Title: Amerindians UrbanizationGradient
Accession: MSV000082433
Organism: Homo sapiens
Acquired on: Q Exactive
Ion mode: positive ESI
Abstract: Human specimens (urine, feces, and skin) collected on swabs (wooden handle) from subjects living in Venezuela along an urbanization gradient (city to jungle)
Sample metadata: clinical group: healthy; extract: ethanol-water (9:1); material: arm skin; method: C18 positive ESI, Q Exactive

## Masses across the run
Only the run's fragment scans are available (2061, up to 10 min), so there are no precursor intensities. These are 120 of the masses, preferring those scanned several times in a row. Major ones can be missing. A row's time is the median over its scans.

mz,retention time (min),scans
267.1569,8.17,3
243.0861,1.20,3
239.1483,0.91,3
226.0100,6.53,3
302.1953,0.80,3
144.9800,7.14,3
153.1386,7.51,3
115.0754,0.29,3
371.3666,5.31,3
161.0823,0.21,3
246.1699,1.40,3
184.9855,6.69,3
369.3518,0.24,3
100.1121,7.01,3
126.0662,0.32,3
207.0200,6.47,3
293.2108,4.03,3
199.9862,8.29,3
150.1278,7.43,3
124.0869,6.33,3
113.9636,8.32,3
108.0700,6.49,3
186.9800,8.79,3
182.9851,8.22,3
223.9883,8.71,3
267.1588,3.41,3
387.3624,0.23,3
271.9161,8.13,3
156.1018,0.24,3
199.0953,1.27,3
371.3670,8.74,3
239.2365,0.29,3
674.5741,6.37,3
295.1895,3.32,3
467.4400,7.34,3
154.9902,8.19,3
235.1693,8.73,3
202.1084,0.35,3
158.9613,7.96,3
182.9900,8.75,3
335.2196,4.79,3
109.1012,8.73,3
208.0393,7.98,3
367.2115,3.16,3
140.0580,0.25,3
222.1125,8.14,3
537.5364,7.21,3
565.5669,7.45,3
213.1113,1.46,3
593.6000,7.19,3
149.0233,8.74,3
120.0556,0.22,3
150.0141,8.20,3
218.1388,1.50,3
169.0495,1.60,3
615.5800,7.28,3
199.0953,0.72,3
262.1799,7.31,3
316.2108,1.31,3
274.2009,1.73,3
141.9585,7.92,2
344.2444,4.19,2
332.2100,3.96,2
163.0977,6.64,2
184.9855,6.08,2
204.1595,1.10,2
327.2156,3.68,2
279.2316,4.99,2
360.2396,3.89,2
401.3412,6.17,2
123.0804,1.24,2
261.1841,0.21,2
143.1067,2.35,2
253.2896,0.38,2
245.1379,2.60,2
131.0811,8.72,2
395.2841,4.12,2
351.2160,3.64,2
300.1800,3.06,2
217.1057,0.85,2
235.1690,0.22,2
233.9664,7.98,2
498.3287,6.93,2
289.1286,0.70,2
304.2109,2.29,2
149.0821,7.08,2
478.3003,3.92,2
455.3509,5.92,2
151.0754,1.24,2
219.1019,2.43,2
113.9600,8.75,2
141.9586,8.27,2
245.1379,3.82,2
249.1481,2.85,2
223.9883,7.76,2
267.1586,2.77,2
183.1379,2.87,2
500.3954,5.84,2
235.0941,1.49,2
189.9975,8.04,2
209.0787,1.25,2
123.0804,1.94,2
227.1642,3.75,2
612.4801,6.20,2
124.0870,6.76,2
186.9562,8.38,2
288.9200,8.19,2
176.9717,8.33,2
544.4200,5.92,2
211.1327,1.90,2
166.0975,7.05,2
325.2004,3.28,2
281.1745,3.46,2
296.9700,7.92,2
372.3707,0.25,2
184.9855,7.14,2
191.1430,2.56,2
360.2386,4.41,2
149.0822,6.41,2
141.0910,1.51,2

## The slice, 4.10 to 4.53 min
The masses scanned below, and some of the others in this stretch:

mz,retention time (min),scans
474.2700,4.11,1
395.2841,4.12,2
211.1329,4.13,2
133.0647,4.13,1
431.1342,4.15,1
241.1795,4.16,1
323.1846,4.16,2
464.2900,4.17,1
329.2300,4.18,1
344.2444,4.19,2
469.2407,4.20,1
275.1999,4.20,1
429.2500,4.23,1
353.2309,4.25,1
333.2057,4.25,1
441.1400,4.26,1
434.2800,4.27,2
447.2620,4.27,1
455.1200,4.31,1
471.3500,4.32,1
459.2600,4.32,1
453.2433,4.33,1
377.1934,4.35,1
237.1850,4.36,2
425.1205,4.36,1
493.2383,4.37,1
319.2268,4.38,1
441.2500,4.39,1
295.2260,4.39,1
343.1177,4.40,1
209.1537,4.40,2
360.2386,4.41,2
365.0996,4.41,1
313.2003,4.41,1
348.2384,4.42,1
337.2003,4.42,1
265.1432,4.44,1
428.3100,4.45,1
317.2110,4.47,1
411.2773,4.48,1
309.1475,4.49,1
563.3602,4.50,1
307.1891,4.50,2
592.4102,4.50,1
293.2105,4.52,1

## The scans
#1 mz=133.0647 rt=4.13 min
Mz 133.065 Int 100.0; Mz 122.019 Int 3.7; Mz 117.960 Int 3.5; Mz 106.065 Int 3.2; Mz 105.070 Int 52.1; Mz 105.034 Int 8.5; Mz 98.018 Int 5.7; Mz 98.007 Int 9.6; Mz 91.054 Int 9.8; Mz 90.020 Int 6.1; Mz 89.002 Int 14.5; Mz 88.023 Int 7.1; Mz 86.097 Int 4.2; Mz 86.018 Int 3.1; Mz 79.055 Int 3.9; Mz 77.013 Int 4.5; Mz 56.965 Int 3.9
Composition C9H9O+; not identified further. Confidence 0.99.
Assigned peaks: 79.055 C6H7+ (C3H2O lost); 91.054 C7H7+ (C2H2O lost); 105.034 C7H5O+ (C2H4 lost); 105.070 C8H9+ (CO lost); 133.065 precursor

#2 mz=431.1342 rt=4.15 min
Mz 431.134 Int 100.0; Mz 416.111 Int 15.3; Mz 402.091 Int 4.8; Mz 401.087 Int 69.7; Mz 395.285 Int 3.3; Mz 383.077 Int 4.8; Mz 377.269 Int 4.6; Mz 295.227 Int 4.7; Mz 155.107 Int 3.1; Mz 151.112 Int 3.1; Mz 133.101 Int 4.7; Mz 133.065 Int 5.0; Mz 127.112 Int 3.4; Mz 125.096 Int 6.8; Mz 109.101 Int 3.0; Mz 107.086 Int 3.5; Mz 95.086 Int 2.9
C22H23O9+; most likely C22H22O9 as [M+H]+. No structure assigned. Confidence 0.97.
Assigned peaks: 95.086 C7H11+; 107.086 C8H11+; 109.101 C8H13+; 127.112 C8H15O+; 133.065 C9H9O+; 151.112 C10H15O+; 155.107 C9H15O2+; 383.077 C20H15O8+; 401.087 C20H17O9+ (C2H6 lost); 416.111 C21H20O9+•; 431.134 precursor

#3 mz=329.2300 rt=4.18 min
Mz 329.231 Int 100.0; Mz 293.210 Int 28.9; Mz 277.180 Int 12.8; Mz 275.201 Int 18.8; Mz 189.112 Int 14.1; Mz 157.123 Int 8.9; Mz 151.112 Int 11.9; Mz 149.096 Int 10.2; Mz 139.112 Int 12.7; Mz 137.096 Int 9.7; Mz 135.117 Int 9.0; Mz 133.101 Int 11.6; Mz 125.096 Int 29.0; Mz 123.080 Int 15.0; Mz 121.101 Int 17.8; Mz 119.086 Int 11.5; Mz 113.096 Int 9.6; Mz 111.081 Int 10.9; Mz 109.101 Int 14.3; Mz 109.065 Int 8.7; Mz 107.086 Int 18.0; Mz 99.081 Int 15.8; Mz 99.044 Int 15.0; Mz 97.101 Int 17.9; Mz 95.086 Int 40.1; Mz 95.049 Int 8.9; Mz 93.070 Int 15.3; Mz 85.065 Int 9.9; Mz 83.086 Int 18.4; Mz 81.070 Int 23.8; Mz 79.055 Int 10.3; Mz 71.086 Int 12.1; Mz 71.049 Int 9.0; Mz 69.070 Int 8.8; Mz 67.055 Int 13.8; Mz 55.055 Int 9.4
C18H33O5+; most likely C18H32O5 as [M+H]+. No structure assigned. Confidence 0.90.
Assigned peaks: 55.055 C4H7+; 67.055 C5H7+; 69.070 C5H9+; 71.049 C4H7O+; 71.086 C5H11+; 79.055 C6H7+; 81.070 C6H9+; 83.086 C6H11+; 85.065 C5H9O+; 93.070 C7H9+; 95.049 C6H7O+; 95.086 C7H11+; 97.101 C7H13+; 99.044 C5H7O2+; 99.081 C6H11O+; 107.086 C8H11+; 109.065 C7H9O+; 109.101 C8H13+; 111.081 C7H11O+; 113.096 C7H13O+; 119.086 C9H11+; 135.117 C10H15+; 137.096 C9H13O+; 139.112 C9H15O+; 149.096 C10H13O+; 151.112 C10H15O+; 157.123 C9H17O2+; 189.112 C9H17O4+; 275.201 C18H27O2+ (3 H2O lost); 277.180 C17H25O3+; 293.210 C18H29O3+ (2 H2O lost); 329.231 precursor

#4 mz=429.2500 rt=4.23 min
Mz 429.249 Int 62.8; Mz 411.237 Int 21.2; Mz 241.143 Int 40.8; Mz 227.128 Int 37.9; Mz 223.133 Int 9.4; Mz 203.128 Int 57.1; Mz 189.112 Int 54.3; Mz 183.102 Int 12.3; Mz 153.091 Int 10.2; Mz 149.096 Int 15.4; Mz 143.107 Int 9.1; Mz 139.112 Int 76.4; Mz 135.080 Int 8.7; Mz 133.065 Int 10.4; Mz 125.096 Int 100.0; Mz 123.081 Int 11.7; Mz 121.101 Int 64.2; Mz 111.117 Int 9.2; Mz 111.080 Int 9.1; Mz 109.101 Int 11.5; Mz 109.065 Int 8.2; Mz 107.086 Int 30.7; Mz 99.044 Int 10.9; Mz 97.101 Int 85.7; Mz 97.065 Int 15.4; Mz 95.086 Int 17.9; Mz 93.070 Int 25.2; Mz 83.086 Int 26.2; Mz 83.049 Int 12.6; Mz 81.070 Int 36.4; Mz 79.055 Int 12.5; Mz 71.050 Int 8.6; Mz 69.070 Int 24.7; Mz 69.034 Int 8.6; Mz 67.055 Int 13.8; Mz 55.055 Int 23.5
Composition C22H37O8+; not identified further. Confidence 0.98.
Assigned peaks: 55.055 C4H7+; 67.055 C5H7+; 69.034 C4H5O+; 69.070 C5H9+; 71.050 C4H7O+; 79.055 C6H7+; 81.070 C6H9+; 83.049 C5H7O+; 83.086 C6H11+; 93.070 C7H9+; 95.086 C7H11+; 97.065 C6H9O+; 97.101 C7H13+; 99.044 C5H7O2+; 107.086 C8H11+; 109.065 C7H9O+; 109.101 C8H13+; 111.080 C7H11O+; 111.117 C8H15+; 133.065 C9H9O+; 135.080 C9H11O+; 139.112 C9H15O+; 143.107 C8H15O2+; 149.096 C10H13O+; 153.091 C9H13O2+; 183.102 C10H15O3+; 189.112 C9H17O4+; 203.128 C10H19O4+; 223.133 C13H19O3+; 227.128 C12H19O4+; 241.143 C13H21O4+; 411.237 C22H35O7+ (H2O lost); 429.249 precursor

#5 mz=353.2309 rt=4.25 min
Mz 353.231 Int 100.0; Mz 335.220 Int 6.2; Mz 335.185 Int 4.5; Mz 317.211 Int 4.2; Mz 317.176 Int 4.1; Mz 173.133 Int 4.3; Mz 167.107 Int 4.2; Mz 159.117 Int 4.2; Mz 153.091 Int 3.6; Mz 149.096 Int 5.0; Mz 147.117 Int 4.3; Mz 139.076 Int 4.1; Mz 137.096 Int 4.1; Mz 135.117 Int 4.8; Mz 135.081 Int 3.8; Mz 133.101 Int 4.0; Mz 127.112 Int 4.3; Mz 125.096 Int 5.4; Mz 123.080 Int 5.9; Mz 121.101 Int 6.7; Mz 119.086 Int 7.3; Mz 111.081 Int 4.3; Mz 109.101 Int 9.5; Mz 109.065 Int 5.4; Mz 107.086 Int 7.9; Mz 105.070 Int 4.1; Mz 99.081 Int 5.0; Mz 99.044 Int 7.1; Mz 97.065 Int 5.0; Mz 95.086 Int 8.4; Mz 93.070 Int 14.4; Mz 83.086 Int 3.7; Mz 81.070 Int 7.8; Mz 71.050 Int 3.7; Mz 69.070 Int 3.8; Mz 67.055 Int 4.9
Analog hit: 4-acetyloxy-8-(3-oxo-2-pent-2-enylcyclopenten-1-yl)octanoic acid | CCC=CCC1=C(CCCCC(CCC(=O)O)OC(C)=O)CCC1=O | [M+H]+ | delta +2.0157 | +H2. Formula C20H32O5, [M+H]+. Treat the relationship as a lead only.
Assigned peaks: 67.055 C5H7+; 69.070 C5H9+; 71.050 C4H7O+; 81.070 C6H9+; 83.086 C6H11+; 93.070 C7H9+; 95.086 C7H11+; 97.065 C6H9O+; 99.081 C6H11O+; 105.070 C8H9+; 107.086 C8H11+; 109.065 C7H9O+; 109.101 C8H13+; 111.081 C7H11O+; 119.086 C9H11+; 135.081 C9H11O+; 135.117 C10H15+; 137.096 C9H13O+; 147.117 C11H15+; 149.096 C10H13O+; 159.117 C12H15+; 173.133 C13H17+; 353.231 precursor

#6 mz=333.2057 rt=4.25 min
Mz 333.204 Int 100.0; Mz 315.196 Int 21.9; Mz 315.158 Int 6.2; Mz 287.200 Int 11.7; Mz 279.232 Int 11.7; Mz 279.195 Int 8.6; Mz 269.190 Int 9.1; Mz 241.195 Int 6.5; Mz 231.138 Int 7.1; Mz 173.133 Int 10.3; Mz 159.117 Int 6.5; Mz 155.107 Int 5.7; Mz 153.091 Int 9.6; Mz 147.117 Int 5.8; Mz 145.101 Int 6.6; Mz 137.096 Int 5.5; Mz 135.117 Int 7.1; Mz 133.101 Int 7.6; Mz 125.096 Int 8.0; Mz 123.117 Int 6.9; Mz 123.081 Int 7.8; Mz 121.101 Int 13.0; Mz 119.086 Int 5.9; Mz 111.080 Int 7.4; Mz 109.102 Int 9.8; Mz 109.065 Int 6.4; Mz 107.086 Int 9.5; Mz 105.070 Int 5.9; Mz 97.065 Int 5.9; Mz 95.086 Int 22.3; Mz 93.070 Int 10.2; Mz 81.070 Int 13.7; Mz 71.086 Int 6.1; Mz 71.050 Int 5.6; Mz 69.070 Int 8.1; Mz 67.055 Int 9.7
Composition C20H29O4+; not identified further. Confidence 1.00.
Assigned peaks: 67.055 C5H7+; 69.070 C5H9+; 71.050 C4H7O+; 71.086 C5H11+; 81.070 C6H9+; 93.070 C7H9+; 95.086 C7H11+; 97.065 C6H9O+; 105.070 C8H9+; 107.086 C8H11+; 109.065 C7H9O+; 109.102 C8H13+; 111.080 C7H11O+; 119.086 C9H11+; 123.117 C9H15+; 135.117 C10H15+; 137.096 C9H13O+; 145.101 C11H13+; 147.117 C11H15+; 153.091 C9H13O2+; 155.107 C9H15O2+; 159.117 C12H15+; 173.133 C13H17+; 231.138 C15H19O2+; 241.195 C18H25+ (C2H4O4 lost); 269.190 C19H25O+ (CH2O2 + H2O lost); 279.195 C17H27O3+ (C3H2O lost); 287.200 C19H27O2+ (CH2O2 lost); 315.196 C20H27O3+ (H2O lost); 333.204 precursor

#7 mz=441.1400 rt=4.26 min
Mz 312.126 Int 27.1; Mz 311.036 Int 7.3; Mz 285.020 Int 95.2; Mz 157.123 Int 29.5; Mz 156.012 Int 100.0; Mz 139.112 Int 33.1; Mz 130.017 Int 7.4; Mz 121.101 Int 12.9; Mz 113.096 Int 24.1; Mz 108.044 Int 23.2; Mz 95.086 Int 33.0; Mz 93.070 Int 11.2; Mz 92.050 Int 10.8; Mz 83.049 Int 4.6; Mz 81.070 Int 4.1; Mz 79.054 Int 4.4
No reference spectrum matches. No confident formula. Small ions: 157.123 C9H17O2+, 113.096 C7H13O+, 95.086 C7H11+, 93.070 C7H9+, 92.050 C6H6N+.

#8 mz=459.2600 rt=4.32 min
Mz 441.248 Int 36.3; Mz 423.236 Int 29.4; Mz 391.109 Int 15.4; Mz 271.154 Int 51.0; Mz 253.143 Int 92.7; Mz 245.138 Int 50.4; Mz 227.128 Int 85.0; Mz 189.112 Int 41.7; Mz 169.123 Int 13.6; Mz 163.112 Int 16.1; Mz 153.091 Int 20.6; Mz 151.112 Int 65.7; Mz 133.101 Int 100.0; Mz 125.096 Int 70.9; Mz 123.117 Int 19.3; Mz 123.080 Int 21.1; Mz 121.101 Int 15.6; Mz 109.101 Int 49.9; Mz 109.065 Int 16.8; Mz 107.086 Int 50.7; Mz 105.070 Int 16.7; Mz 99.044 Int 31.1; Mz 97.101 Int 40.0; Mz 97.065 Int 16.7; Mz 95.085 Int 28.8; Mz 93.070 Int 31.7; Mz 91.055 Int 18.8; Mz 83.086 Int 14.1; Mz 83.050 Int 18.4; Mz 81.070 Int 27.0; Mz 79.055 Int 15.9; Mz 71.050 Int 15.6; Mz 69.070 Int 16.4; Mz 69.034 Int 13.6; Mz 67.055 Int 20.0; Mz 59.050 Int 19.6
Composition C23H39O9+; not identified further. Confidence 0.96.
Assigned peaks: 59.050 C3H7O+; 67.055 C5H7+; 69.034 C4H5O+; 69.070 C5H9+; 71.050 C4H7O+; 79.055 C6H7+; 81.070 C6H9+; 83.050 C5H7O+; 83.086 C6H11+; 91.055 C7H7+; 93.070 C7H9+; 95.085 C7H11+; 97.065 C6H9O+; 97.101 C7H13+; 99.044 C5H7O2+; 105.070 C8H9+; 107.086 C8H11+; 109.065 C7H9O+; 109.101 C8H13+; 123.117 C9H15+; 151.112 C10H15O+; 153.091 C9H13O2+; 163.112 C11H15O+; 169.123 C10H17O2+; 189.112 C9H17O4+; 227.128 C12H19O4+; 245.138 C12H21O5+; 253.143 C14H21O4+; 271.154 C14H23O5+; 423.236 C23H35O7+ (2 H2O lost); 441.248 C23H37O8+ (H2O lost)

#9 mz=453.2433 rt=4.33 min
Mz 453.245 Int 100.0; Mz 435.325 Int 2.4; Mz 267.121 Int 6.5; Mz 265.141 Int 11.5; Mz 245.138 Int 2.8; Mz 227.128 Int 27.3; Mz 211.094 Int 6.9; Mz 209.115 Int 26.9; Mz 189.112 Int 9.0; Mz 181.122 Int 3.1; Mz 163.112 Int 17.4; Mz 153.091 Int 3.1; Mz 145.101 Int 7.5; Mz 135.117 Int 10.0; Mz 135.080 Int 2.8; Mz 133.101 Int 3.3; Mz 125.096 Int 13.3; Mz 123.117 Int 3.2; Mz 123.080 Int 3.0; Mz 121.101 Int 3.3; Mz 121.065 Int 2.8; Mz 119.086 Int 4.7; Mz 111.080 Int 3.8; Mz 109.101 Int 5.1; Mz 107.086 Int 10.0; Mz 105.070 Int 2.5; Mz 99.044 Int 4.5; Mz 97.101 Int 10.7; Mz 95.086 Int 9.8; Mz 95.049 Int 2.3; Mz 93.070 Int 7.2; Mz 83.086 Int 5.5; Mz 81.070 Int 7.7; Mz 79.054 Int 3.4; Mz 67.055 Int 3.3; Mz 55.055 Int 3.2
Composition C22H38NaO8+; not identified further. Another ion of the same compound would help confirm this. Confidence 0.93.
Assigned peaks: 55.055 C4H7+; 67.055 C5H7+; 79.054 C6H7+; 81.070 C6H9+; 83.086 C6H11+; 93.070 C7H9+; 95.049 C6H7O+; 95.086 C7H11+; 97.101 C7H13+; 99.044 C5H7O2+; 105.070 C8H9+; 107.086 C8H11+; 109.101 C8H13+; 111.080 C7H11O+; 119.086 C9H11+; 121.065 C8H9O+; 123.117 C9H15+; 135.080 C9H11O+; 135.117 C10H15+; 145.101 C11H13+; 153.091 C9H13O2+; 163.112 C11H15O+; 181.122 C11H17O2+; 189.112 C9H17O4+; 209.115 C10H18NaO3+; 211.094 C9H16NaO4+; 227.128 C12H19O4+; 245.138 C12H21O5+; 265.141 C13H22NaO4+; 267.121 C12H20NaO5+; 453.245 precursor

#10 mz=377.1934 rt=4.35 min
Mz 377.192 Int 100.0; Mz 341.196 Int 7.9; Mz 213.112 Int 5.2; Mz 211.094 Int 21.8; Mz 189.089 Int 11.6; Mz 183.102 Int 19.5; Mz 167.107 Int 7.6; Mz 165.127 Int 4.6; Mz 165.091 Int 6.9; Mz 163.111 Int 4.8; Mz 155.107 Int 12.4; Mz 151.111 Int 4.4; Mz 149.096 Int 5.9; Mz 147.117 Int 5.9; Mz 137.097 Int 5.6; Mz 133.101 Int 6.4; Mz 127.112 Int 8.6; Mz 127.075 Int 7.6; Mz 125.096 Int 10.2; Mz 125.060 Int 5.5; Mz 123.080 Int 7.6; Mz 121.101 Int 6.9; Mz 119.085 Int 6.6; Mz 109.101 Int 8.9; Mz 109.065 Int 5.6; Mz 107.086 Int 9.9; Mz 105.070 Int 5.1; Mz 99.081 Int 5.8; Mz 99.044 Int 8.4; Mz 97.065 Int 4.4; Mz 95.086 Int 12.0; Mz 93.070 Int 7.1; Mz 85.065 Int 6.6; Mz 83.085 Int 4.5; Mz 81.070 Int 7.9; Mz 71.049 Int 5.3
Composition C19H30NaO6+; not identified further. Another ion of the same compound would help confirm this. Confidence 0.93.
Assigned peaks: 71.049 C4H7O+; 81.070 C6H9+; 83.085 C6H11+; 85.065 C5H9O+; 93.070 C7H9+; 95.086 C7H11+; 97.065 C6H9O+; 99.044 C5H7O2+; 99.081 C6H11O+; 105.070 C8H9+; 107.086 C8H11+; 109.065 C7H9O+; 109.101 C8H13+; 119.085 C9H11+; 125.060 C7H9O2+; 127.075 C7H11O2+; 127.112 C8H15O+; 137.097 C9H13O+; 147.117 C11H15+; 149.096 C10H13O+; 151.111 C10H15O+; 155.107 C9H15O2+; 163.111 C11H15O+; 165.091 C10H13O2+; 165.127 C11H17O+; 167.107 C10H15O2+; 183.102 C10H15O3+; 189.089 C10H14NaO2+; 211.094 C9H16NaO4+; 213.112 C11H17O4+; 341.196 C18H29O6+ (CHNa lost); 377.192 precursor

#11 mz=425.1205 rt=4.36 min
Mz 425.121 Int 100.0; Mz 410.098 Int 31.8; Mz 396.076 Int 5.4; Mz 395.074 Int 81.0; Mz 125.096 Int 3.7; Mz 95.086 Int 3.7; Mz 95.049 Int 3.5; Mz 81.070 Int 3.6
Tentatively Nobiletin, COc1ccc(-c2cc(=O)c3c(OC)c(OC)c(OC)c(OC)c3o2)cc1OC or a related isomer (C21H22O8, [M+Na]+). Confidence 0.52. Likely class: Flavonoids.
Assigned peaks: 81.070 C6H9+; 95.049 C6H7O+; 95.086 C7H11+; 395.074 C19H16NaO8+ (C2H6 lost); 410.098 C20H19NaO8+•; 425.121 precursor
Structure candidates for C21H22O8 [M+Na]+, most likely first: Nobiletin, COc1ccc(-c2cc(=O)c3c(OC)c(OC)c(OC)c(OC)c3o2)cc1OC, p=0.12; Hexamethylquercetagetin, COc1ccc(-c2oc3cc(OC)c(OC)c(OC)c3c(=O)c2OC)cc1OC, p=0.06; COc1ccc(OC)c(-c2cc(=O)c3c(OC)c(OC)c(OC)c(OC)c3o2)c1, p=0.03; something else, p=0.79

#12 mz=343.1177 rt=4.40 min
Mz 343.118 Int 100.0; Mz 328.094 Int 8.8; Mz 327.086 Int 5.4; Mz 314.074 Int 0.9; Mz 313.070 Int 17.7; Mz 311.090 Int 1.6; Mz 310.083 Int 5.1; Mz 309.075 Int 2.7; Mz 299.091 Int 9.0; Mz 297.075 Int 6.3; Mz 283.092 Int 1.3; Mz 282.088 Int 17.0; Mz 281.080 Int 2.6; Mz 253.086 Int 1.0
[M+H]+ of C19H18O6: Scutellarein tetramethyl ether, COc1ccc(-c2cc(=O)c3c(OC)c(OC)c(OC)cc3o2)cc1, or an isomer much like it. Confidence 0.99. Likely class: Flavonoids.
Assigned peaks: 253.086 C16H13O3+ (C3H6O3 lost); 281.080 C17H13O4+ (C2H6O2 lost); 282.088 C17H14O4+•; 297.075 C17H13O5+ (C2H6O lost); 299.091 C17H15O5+ (C2H4O lost); 309.075 C18H13O5+; 310.083 C18H14O5+•; 311.090 C18H15O5+ (CH4O lost); 313.070 C17H13O6+ (C2H6 lost); 327.086 C18H15O6+ (CH4 lost); 328.094 C18H16O6+•; 343.118 precursor
Structure candidates for C19H18O6 [M+H]+, most likely first: Scutellarein tetramethyl ether, COc1ccc(-c2cc(=O)c3c(OC)c(OC)c(OC)cc3o2)cc1, p=0.40; 2-(4-hydroxy-3-methylphenyl)-5,6,7-trimethoxychromen-4-one, COc1cc2oc(-c3ccc(O)c(C)c3)cc(=O)c2c(OC)c1OC, p=0.03; something else, p=0.57

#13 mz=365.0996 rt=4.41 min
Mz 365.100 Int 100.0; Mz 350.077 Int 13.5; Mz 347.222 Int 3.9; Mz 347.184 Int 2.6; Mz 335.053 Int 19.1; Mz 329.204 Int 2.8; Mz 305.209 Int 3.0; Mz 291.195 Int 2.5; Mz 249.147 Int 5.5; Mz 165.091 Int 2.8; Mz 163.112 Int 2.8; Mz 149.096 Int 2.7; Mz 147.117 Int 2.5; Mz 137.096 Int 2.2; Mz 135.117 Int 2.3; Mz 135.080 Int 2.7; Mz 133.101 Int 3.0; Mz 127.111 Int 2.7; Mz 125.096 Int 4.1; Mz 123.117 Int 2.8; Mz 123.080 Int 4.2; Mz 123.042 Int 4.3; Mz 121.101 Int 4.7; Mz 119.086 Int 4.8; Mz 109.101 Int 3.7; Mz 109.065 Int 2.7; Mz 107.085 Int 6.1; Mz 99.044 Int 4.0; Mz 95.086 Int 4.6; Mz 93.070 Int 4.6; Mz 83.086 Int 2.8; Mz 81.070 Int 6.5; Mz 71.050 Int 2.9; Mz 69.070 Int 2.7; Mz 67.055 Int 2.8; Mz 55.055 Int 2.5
Elutes with scan 12, and the two masses fit one molecule, C19H18O6, as [M+H]+ there and [M+Na]+ here. The ion is then C19H18NaO6+.
Assigned peaks: 55.055 C4H7+; 67.055 C5H7+; 69.070 C5H9+; 71.050 C4H7O+; 81.070 C6H9+; 83.086 C6H11+; 93.070 C7H9+; 95.086 C7H11+; 99.044 C5H7O2+; 107.085 C8H11+; 109.065 C7H9O+; 109.101 C8H13+; 119.086 C9H11+; 123.042 C5H8NaO2+; 135.080 C9H11O+; 137.096 C9H13O+; 147.117 C11H15+; 149.096 C10H13O+; 163.112 C11H15O+; 165.091 C10H13O2+; 335.053 C17H12NaO6+ (C2H6 lost); 350.077 C18H15NaO6+•; 365.100 precursor

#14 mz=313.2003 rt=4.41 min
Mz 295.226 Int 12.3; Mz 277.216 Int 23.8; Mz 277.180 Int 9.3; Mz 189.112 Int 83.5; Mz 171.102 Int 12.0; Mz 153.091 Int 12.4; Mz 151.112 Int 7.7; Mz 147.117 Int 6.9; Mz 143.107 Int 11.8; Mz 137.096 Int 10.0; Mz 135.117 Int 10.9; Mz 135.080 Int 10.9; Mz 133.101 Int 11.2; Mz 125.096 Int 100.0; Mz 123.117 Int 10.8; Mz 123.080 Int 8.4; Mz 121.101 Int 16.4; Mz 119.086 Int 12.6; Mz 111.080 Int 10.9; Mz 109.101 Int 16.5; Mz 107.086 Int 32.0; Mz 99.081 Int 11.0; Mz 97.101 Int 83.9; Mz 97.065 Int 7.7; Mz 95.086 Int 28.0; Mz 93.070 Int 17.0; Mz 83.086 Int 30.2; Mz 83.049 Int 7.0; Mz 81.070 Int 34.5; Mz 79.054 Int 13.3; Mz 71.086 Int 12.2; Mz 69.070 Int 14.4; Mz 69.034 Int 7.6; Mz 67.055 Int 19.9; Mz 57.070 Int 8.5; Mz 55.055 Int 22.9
Best ion formula, uncertain: C17H29O5+. Confidence 0.88.
Assigned peaks: 55.055 C4H7+; 57.070 C4H9+; 67.055 C5H7+; 69.034 C4H5O+; 69.070 C5H9+; 71.086 C5H11+; 79.054 C6H7+; 81.070 C6H9+; 83.049 C5H7O+; 83.086 C6H11+; 93.070 C7H9+; 95.086 C7H11+; 97.065 C6H9O+; 97.101 C7H13+; 99.081 C6H11O+; 107.086 C8H11+; 109.101 C8H13+; 111.080 C7H11O+; 119.086 C9H11+; 123.117 C9H15+; 135.080 C9H11O+; 135.117 C10H15+; 137.096 C9H13O+; 143.107 C8H15O2+; 147.117 C11H15+; 151.112 C10H15O+; 153.091 C9H13O2+; 171.102 C9H15O3+; 189.112 C9H17O4+; 277.180 C17H25O3+ (2 H2O lost)

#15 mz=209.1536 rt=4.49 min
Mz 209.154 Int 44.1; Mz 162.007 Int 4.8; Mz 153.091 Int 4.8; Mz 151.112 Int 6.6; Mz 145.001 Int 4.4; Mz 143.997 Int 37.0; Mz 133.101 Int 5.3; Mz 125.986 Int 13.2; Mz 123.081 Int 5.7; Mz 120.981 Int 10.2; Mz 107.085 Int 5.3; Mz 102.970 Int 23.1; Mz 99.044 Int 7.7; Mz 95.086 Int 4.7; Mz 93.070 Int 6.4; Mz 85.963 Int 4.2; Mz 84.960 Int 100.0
Composition C13H21O2+; not identified further. A better scan would help confirm this. Much of the strong signal is not assigned to this ion.

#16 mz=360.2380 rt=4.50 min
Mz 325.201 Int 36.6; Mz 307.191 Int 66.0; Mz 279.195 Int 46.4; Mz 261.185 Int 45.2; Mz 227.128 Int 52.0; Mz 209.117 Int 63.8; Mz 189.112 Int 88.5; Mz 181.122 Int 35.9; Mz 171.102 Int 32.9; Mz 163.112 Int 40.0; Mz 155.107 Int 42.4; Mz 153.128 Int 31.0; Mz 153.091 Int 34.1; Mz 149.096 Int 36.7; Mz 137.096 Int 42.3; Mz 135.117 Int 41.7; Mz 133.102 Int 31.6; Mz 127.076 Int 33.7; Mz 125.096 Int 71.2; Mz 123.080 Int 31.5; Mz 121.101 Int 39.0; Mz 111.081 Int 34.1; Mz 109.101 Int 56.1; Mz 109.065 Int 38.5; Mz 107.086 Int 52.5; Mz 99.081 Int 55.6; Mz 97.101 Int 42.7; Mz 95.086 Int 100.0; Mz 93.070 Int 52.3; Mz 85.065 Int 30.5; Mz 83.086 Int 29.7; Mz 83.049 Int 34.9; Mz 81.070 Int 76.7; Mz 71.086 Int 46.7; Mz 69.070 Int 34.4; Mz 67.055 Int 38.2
Tentatively the lipid FA 18:3;O4 (C18H30O6, [M+NH4]+). Confidence 0.57.
Assigned peaks: 67.055 C5H7+; 69.070 C5H9+; 71.086 C5H11+; 81.070 C6H9+; 83.049 C5H7O+; 83.086 C6H11+; 85.065 C5H9O+; 93.070 C7H9+; 95.086 C7H11+; 97.101 C7H13+; 99.081 C6H11O+; 107.086 C8H11+; 109.065 C7H9O+; 109.101 C8H13+; 111.081 C7H11O+; 127.076 C7H11O2+; 135.117 C10H15+; 137.096 C9H13O+; 149.096 C10H13O+; 153.091 C9H13O2+; 153.128 C10H17O+; 155.107 C9H15O2+; 163.112 C11H15O+; 171.102 C9H15O3+; 181.122 C11H17O2+; 189.112 C9H17O4+; 227.128 C12H19O4+; 261.185 C17H25O2+; 279.195 C17H27O3+; 307.191 C18H27O4+ (2 H2O + NH3 lost); 325.201 C18H29O5+ (H2O + NH3 lost)

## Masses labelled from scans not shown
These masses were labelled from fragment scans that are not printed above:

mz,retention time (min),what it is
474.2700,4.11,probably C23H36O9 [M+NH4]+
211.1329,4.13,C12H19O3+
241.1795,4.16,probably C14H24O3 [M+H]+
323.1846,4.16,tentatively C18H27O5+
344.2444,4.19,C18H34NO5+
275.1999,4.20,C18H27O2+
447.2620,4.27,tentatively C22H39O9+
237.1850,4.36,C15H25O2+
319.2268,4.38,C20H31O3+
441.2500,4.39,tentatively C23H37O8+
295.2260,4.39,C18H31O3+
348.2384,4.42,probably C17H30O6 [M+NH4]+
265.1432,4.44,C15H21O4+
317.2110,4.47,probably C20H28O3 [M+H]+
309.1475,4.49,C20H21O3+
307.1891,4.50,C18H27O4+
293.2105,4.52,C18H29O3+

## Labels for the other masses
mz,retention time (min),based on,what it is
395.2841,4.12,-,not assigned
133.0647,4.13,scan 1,C9H9O+
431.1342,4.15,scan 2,probably C22H22O9 [M+H]+
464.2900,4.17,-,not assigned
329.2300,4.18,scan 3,probably C18H32O5 [M+H]+
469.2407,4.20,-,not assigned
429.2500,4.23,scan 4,C22H37O8+
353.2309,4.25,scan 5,probably C20H32O5 [M+H]+
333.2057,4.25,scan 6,C20H29O4+
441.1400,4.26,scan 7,not assigned
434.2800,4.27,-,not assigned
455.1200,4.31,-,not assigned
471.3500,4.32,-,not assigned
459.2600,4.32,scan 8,C23H39O9+
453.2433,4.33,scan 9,probably C22H38NaO8+
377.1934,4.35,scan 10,probably C19H30NaO6+
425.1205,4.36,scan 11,"tentatively Nobiletin or an isomer, C21H22O8 [M+Na]+"
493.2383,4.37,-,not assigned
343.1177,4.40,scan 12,"Scutellarein tetramethyl ether or an isomer, C19H18O6 [M+H]+"
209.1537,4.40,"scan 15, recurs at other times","probably C13H21O2+ (the spectrum may be mixed) (perhaps background, or a peak's tail)"
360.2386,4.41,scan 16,"tentatively FA 18:3;O4, C18H30O6 [M+NH4]+"
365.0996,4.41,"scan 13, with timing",probably [M+Na]+ of the molecule that gives 343.1177 (Scutellarein tetramethyl ether or an isomer)
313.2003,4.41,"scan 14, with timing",probably [M+H-H2O]+ of the molecule that gives 348.2384 (C17H30O6)
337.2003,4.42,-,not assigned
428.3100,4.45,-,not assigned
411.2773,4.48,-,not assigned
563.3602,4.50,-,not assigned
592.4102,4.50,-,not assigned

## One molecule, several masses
- At 4.40 min, 2 masses probably come from one molecule, Scutellarein tetramethyl ether or an isomer (C19H18O6): 343.1177 [M+H]+ and 365.0996 [M+Na]+.
- At 4.42 min, 2 masses probably come from one molecule, C17H30O6: 348.2384 [M+NH4]+ and 313.2003 [M+H-H2O]+.